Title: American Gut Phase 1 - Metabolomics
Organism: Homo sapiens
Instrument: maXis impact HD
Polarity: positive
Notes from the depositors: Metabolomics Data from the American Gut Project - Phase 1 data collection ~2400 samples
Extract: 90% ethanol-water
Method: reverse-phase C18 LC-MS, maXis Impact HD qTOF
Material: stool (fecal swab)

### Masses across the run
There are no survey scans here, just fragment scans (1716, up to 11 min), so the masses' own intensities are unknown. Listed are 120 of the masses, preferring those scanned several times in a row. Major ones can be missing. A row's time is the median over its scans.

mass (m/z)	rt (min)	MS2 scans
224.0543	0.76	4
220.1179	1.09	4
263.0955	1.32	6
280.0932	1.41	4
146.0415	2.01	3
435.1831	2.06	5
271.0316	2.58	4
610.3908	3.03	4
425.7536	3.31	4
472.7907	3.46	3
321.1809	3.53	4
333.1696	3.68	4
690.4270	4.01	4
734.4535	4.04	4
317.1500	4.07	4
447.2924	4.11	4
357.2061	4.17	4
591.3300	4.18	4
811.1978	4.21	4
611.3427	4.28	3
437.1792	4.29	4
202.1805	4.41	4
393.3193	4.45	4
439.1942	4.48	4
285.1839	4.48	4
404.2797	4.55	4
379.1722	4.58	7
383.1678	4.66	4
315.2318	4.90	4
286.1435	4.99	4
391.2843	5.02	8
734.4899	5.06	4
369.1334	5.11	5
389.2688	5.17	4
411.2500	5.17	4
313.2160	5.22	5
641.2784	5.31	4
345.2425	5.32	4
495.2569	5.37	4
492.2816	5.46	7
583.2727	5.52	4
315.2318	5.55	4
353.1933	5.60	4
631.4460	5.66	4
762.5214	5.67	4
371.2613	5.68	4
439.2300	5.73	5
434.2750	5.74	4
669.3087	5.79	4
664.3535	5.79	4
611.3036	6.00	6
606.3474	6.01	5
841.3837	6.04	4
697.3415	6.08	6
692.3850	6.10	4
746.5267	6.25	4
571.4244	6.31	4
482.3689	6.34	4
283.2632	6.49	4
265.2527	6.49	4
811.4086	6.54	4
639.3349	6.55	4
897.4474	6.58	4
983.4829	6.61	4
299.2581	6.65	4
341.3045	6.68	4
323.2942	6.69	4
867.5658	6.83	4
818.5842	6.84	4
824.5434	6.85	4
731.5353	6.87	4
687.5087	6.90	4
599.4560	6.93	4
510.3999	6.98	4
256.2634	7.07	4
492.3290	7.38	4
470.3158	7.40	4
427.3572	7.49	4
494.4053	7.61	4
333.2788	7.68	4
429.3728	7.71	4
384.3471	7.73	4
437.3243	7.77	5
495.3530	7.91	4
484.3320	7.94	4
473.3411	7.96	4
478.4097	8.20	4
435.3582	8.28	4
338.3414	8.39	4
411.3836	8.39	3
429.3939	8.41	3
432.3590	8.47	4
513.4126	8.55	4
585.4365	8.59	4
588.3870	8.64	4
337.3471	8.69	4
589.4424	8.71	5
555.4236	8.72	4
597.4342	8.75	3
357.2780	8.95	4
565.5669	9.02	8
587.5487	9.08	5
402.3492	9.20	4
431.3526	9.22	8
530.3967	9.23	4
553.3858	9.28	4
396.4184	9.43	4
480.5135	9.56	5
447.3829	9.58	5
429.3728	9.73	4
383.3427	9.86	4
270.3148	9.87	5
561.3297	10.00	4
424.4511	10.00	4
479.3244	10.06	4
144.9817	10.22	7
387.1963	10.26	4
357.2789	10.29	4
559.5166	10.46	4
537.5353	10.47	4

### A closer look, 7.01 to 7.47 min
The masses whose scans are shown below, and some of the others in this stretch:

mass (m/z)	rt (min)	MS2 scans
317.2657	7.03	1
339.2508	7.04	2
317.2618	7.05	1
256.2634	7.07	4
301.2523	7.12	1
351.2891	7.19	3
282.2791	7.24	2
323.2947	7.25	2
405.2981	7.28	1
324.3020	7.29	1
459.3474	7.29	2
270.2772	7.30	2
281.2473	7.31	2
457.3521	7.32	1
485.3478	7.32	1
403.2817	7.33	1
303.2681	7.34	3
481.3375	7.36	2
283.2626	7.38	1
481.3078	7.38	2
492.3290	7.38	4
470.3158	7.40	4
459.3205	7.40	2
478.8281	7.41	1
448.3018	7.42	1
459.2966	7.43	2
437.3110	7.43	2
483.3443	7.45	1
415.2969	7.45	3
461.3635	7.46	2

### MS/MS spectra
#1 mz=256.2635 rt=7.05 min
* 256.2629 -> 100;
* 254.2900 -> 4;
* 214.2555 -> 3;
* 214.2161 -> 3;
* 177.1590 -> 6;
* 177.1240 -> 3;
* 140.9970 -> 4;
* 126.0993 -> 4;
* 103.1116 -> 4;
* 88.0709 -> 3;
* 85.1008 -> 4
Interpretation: Tentative composition C16H34NO+.

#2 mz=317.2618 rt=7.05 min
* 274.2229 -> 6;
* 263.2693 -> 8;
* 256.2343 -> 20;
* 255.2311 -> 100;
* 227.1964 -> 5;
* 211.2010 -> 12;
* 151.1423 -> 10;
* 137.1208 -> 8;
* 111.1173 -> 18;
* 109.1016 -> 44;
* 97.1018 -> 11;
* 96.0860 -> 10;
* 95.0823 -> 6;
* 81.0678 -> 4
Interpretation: By mass alone: 111.1173 C8H15+, 109.1016 C8H13+, 97.1018 C7H13+. No formula scored well. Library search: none.

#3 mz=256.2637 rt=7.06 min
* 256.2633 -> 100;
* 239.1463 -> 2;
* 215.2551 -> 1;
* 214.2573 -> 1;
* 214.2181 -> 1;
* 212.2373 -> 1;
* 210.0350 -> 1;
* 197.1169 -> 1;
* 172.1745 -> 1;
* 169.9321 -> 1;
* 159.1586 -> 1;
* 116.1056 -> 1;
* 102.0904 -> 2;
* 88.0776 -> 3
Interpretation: Ion C16H34NO+, likely [M+H]+ of C16H33NO; structure open.

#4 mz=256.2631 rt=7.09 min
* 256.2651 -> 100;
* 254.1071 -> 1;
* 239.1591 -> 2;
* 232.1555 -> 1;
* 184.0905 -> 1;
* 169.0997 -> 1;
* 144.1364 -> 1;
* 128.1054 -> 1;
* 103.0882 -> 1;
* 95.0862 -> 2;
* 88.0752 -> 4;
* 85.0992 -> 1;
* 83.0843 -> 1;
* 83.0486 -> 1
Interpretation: By mass alone: 88.0752 C4H10NO+. No formula scored well. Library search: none.

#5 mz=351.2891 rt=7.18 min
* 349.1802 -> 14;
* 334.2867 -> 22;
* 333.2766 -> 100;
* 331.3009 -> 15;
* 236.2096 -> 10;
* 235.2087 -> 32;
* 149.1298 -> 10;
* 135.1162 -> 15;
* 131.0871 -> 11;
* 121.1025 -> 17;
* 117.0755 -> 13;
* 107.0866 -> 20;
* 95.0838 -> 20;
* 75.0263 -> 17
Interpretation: Composition C22H39O3+; not identified further.

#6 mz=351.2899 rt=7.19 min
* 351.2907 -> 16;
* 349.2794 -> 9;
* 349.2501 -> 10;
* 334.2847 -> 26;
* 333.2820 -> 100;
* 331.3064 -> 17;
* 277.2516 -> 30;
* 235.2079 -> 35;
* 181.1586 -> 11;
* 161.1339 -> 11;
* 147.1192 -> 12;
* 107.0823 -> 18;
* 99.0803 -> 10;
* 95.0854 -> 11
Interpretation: Tentative composition C22H39O3+.

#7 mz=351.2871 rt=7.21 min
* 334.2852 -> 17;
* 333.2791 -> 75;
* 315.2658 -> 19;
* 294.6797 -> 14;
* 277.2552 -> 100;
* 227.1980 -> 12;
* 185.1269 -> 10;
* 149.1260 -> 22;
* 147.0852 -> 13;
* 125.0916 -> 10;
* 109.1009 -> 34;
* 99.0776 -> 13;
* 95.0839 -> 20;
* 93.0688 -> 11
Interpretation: Tentative composition C22H39O3+. This scan alone may not settle the call.

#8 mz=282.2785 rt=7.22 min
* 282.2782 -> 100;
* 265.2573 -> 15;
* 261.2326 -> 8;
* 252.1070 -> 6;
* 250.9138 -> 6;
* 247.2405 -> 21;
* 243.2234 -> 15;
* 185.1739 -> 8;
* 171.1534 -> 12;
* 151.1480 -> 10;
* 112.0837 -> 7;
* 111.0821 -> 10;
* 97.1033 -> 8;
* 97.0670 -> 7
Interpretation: A weak lead: FA 18:1 amide, C18H35NO, [M+H]+.

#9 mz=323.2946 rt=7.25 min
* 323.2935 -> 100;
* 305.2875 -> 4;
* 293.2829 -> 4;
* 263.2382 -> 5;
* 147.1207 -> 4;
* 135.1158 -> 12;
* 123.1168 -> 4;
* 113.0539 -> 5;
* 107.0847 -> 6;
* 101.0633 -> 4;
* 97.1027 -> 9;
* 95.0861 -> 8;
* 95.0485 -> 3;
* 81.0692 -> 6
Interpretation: Precursor loses CH2O to 293.2829. By mass alone: 135.1158 C10H15+, 123.1168 C9H15+, 107.0847 C8H11+, 95.0861 C7H11+, 81.0692 C6H9+. No formula scored well. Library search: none.

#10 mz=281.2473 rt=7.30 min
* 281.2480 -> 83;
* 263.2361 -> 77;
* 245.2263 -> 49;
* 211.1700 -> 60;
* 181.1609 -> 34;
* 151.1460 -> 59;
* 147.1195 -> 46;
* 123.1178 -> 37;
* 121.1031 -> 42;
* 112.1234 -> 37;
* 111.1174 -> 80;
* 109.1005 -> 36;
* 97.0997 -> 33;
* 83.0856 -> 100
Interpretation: Composition C18H33O2+; not identified further.

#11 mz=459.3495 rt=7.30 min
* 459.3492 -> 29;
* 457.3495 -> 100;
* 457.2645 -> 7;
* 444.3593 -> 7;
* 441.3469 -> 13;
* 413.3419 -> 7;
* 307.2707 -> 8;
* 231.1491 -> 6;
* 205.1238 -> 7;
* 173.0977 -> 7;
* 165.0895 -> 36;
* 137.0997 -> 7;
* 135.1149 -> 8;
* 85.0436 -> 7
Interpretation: Composition C29H47O4+; not identified further. This scan alone may not settle the call. Much of the strong signal is not assigned to this ion.

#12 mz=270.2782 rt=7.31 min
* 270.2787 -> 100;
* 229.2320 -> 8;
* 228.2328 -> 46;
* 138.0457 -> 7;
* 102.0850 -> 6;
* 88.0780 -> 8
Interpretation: Ion C17H36NO+, likely [M+H]+ of C17H35NO; structure open. Confidence 0.90.
Peak formulas, by exact mass: 270.2787 = precursor | 228.2328 = C14H30NO+ loss of C3H6

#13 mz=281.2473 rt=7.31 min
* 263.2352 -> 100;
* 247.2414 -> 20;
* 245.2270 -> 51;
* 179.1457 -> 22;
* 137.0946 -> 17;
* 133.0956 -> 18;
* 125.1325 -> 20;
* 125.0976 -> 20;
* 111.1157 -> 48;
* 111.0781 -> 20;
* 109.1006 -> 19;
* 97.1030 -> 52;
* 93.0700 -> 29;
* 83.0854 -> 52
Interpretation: Composition C18H33O2+; not identified further. Confidence 1.00.
Peak formulas, by exact mass: 263.2352 = C18H31O+ loss of H2O | 245.2270 = C18H29+ loss of 2 H2O | 125.1325 = C9H17+ loss of C9H16O2 | 111.1157 = C8H15+ loss of C10H18O2 | 109.1006 = C8H13+ loss of C10H20O2 | 93.0700 = C7H9+ loss of C11H24O2 | 83.0854 = C6H11+ loss of C12H22O2

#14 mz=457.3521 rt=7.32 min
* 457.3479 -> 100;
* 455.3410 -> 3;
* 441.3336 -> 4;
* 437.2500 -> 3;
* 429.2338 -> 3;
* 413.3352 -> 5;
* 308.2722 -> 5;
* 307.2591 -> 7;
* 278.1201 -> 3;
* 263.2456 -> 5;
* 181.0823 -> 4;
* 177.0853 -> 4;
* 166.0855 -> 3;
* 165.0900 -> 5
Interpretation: No formula scored well. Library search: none.

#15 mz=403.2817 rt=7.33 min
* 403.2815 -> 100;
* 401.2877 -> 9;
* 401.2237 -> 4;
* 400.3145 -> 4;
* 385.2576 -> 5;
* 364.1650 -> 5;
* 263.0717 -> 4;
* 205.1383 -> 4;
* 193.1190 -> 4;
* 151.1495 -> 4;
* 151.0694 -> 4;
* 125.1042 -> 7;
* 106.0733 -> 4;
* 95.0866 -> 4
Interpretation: Tentative composition C23H40NaO4+. This ion alone may not settle the call.

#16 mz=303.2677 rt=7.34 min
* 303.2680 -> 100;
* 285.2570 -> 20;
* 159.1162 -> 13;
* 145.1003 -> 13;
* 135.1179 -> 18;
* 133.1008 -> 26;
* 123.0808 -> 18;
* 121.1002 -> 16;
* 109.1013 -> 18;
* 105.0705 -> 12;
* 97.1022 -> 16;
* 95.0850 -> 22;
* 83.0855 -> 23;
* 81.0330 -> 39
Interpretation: Composition C21H35O+; not identified further. Confidence 1.00.
Ranked candidates for C21H34O [M+H]+: 2-[(8Z,11Z)-heptadeca-8,11-dienyl]furan, CCCCCC=CCC=CCCCCCCCc1ccco1 (0.11) | other (0.89)
Peak formulas, by exact mass: 303.2680 = precursor | 285.2570 = C21H33+ loss of H2O | 159.1162 = C12H15+ loss of C9H20O | 145.1003 = C11H13+ loss of C10H22O | 133.1008 = C10H13+ loss of C11H22O | 123.0808 = C8H11O+ loss of C13H24 | 121.1002 = C9H13+ loss of C12H22O | 109.1013 = C8H13+ loss of C13H22O | 105.0705 = C8H9+ loss of C13H26O | 95.0850 = C7H11+ | 83.0855 = C6H11+ | 81.0330 = C5H5O+

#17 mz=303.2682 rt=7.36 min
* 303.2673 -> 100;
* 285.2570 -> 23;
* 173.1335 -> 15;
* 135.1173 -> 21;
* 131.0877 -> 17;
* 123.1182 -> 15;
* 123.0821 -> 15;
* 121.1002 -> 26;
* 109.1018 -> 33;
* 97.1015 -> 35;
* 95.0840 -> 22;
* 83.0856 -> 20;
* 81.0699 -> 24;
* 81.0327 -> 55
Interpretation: Composition C21H35O+; not identified further. This scan alone may not settle the call. Confidence 0.92.
Peak formulas, by exact mass: 303.2673 = precursor | 285.2570 = C21H33+ loss of H2O | 135.1173 = C10H15+ loss of C11H20O | 121.1002 = C9H13+ loss of C12H22O | 109.1018 = C8H13+ loss of C13H22O | 97.1015 = C7H13+ | 83.0856 = C6H11+ | 81.0699 = C6H9+ | 81.0327 = C5H5O+

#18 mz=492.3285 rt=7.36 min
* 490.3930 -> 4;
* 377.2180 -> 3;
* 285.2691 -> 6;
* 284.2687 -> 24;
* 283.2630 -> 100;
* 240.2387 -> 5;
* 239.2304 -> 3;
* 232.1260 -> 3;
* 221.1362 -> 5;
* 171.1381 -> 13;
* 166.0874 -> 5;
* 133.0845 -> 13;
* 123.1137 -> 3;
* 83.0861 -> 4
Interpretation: Tentative composition C28H46NO6+. This scan alone may not settle the call. Confidence 0.79.
Peak formulas, by exact mass: 283.2630 = C18H35O2+ | 171.1381 = C10H19O2+

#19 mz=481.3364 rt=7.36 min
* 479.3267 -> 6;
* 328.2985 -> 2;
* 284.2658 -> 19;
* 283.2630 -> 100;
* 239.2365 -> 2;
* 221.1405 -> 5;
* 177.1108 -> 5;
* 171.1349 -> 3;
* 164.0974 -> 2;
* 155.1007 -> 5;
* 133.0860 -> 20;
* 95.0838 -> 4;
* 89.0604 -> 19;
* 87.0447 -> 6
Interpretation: By mass alone: 133.0860 C6H13O3+, 89.0604 C4H9O2+, 87.0447 C4H7O2+. Commonly read as 133.0860 (polyethylene glycol unit), 89.0604 (polyethylene glycol unit), though other structures fit. No formula scored well. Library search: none.

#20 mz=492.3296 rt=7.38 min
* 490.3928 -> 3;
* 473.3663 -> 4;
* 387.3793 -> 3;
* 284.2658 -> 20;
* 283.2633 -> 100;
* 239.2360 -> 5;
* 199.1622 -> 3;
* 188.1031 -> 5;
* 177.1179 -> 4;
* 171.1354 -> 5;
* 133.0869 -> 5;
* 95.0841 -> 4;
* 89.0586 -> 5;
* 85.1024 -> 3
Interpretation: Tentative composition C28H46NO6+. This scan alone may not settle the call. Confidence 0.83.
Peak formulas, by exact mass: 283.2633 = C18H35O2+ | 239.2360 = C16H31O+

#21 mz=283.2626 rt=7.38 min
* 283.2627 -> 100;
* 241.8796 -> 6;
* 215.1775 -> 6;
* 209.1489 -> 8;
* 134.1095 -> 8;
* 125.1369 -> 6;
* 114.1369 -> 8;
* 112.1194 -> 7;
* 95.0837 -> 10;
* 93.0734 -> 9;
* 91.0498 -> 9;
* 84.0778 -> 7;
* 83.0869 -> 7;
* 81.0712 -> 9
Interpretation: Tentative composition C18H35O2+.

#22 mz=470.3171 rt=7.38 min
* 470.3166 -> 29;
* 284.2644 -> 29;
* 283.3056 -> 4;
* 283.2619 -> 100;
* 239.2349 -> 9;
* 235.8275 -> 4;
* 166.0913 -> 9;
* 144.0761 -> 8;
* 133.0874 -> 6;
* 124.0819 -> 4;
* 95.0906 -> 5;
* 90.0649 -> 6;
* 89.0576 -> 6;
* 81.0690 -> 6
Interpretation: By mass alone: 144.0761 C5H10N3O2+, 81.0690 C6H9+. No formula scored well. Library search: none.

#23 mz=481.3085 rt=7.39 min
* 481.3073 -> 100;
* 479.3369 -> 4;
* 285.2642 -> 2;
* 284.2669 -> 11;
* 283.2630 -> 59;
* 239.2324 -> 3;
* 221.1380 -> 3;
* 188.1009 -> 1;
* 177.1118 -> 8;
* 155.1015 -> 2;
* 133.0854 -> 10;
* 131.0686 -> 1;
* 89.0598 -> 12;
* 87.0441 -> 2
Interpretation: Tentative composition C29H46KO3+. This ion alone may not settle the call. Confidence 0.58.
Peak formulas, by exact mass: 481.3073 = precursor | 283.2630 = C18H35O2+ loss of C11H11KO

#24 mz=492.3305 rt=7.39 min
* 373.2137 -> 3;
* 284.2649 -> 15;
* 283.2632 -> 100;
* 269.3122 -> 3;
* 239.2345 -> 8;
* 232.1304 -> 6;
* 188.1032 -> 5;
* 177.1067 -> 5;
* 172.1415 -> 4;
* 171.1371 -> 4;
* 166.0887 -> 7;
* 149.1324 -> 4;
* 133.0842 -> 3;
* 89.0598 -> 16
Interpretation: Tentative composition C28H46NO6+. This scan alone may not settle the call. Confidence 0.85.
Peak formulas, by exact mass: 283.2632 = C18H35O2+ | 171.1371 = C10H19O2+

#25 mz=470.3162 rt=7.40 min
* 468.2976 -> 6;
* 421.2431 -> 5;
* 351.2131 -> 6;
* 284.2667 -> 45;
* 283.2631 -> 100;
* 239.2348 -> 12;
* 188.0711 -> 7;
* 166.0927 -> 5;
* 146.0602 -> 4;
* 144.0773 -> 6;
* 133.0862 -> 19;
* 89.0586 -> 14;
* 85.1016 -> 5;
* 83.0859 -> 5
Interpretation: By mass alone: 133.0862 C6H13O3+, 89.0586 C4H9O2+, 85.1016 C6H13+. Commonly read as 133.0862 (polyethylene glycol unit), though other structures fit. No formula scored well. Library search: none.

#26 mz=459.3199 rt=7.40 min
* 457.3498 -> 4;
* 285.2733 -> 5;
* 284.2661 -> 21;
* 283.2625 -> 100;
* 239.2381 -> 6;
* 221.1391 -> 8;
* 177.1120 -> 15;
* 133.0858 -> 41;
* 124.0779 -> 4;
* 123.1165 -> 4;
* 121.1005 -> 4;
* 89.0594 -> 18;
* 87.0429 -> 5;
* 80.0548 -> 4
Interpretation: By mass alone: 89.0594 C4H9O2+, 87.0429 C4H7O2+. Commonly read as 89.0594 (polyethylene glycol unit), though other structures fit. No formula scored well. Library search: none.

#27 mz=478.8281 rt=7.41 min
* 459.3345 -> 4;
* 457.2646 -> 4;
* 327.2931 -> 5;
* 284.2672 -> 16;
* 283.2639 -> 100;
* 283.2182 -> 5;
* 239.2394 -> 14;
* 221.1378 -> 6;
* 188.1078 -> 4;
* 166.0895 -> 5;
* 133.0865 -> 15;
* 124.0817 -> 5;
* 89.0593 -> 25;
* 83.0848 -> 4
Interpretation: By mass alone: 133.0865 C6H13O3+, 89.0593 C4H9O2+. Commonly read as 133.0865 (polyethylene glycol unit), 89.0593 (polyethylene glycol unit), though other structures fit. No formula scored well. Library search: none.

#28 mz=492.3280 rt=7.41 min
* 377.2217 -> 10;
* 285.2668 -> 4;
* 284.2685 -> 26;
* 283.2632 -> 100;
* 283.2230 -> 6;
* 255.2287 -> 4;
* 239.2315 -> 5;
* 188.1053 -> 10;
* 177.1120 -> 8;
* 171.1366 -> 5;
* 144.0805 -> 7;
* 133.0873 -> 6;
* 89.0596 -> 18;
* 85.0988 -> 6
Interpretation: By mass alone: 144.0805 C10H10N+, 89.0596 C4H9O2+. Commonly read as 89.0596 (polyethylene glycol unit), though other structures fit. No formula scored well. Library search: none.

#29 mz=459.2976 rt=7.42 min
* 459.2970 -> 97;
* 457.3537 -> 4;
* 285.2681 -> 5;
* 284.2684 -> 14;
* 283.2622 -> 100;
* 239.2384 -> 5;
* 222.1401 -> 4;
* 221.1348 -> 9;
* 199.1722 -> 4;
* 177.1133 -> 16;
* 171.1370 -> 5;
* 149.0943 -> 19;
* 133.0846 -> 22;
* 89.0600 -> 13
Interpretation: Tentative composition C28H40N2NaO2+. This ion alone may not settle the call. Confidence 0.82.
Peak formulas, by exact mass: 459.2970 = precursor | 283.2622 = C18H35O2+ loss of C10H5N2Na | 171.1370 = C10H19O2+ | 149.0943 = C8H14NaO+

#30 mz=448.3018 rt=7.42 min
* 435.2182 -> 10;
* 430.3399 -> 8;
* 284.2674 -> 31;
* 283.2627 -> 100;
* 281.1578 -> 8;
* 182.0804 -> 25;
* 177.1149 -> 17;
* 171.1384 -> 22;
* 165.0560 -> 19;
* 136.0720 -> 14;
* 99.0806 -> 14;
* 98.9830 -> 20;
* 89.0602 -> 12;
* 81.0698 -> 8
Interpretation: By mass alone: 171.1384 C10H19O2+, 99.0806 C6H11O+, 89.0602 C4H9O2+, 81.0698 C6H9+. No formula scored well. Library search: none.

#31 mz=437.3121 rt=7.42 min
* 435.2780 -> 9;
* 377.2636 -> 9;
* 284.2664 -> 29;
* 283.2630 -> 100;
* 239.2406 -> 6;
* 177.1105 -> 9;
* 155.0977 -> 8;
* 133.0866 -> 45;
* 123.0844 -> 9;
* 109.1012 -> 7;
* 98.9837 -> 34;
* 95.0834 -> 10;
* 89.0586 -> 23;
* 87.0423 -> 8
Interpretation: Tentative composition C22H45O8+. This scan alone may not settle the call. Confidence 0.77.
Peak formulas, by exact mass: 283.2630 = C18H35O2+ loss of C4H10O6 | 133.0866 = C6H13O3+ | 109.1012 = C8H13+ | 89.0586 = C4H9O2+

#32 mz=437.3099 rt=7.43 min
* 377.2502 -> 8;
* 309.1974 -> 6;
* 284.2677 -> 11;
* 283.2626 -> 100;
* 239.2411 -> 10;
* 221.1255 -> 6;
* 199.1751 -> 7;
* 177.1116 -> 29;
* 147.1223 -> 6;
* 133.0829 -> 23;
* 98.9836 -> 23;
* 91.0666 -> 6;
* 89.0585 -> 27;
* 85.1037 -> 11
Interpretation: Tentative composition C22H45O8+. This scan alone may not settle the call. Confidence 0.79.
Peak formulas, by exact mass: 283.2626 = C18H35O2+ loss of C4H10O6 | 177.1116 = C8H17O4+

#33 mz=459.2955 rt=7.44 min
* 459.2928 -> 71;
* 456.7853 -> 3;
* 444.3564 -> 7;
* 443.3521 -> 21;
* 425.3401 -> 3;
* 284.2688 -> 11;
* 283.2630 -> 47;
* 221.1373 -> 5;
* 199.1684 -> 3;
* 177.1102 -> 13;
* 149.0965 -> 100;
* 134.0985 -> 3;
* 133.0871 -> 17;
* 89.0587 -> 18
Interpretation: Tentative composition C24H43O8+. This scan alone may not settle the call. Confidence 0.77.
Peak formulas, by exact mass: 459.2928 = precursor | 283.2630 = C18H35O2+ loss of C6H8O6 | 221.1373 = C10H21O5+ | 149.0965 = C10H13O+ | 89.0587 = C4H9O2+

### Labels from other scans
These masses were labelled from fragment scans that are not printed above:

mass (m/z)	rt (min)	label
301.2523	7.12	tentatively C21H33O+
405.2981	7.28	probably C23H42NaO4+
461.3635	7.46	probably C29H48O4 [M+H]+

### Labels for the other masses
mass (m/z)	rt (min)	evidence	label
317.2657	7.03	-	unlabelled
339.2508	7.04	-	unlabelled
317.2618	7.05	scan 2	unlabelled
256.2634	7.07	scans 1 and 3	probably C16H33NO [M+H]+
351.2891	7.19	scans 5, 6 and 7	probably C22H39O3+
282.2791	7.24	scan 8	tentatively FA 18:1 amide, C18H35NO [M+H]+, usually a lab contaminant
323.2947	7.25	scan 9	unlabelled
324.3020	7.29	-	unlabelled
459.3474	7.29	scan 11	probably C29H47O4+ (the spectrum may be mixed)
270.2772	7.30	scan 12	probably C17H35NO [M+H]+
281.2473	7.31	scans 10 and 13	probably C18H33O2+
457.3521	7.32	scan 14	unlabelled
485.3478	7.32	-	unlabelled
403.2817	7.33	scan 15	tentatively C23H40NaO4+
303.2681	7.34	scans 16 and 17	C21H35O+
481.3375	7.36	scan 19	unlabelled
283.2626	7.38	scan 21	tentatively C18H35O2+
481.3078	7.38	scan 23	tentatively C29H46KO3+
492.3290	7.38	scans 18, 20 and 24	tentatively C28H46NO6+
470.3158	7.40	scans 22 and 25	unlabelled
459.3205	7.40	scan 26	unlabelled
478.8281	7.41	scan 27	unlabelled
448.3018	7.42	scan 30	unlabelled
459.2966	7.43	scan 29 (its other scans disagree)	tentatively C28H40N2NaO2+
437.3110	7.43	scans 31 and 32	tentatively C22H45O8+
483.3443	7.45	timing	probably [M+Na]+ of the molecule that gives 461.3635 (C29H48O4)
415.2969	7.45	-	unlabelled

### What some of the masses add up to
- At 7.46 min, 2 masses probably come from one molecule, C29H48O4: 461.3635 [M+H]+ and 483.3443 [M+Na]+.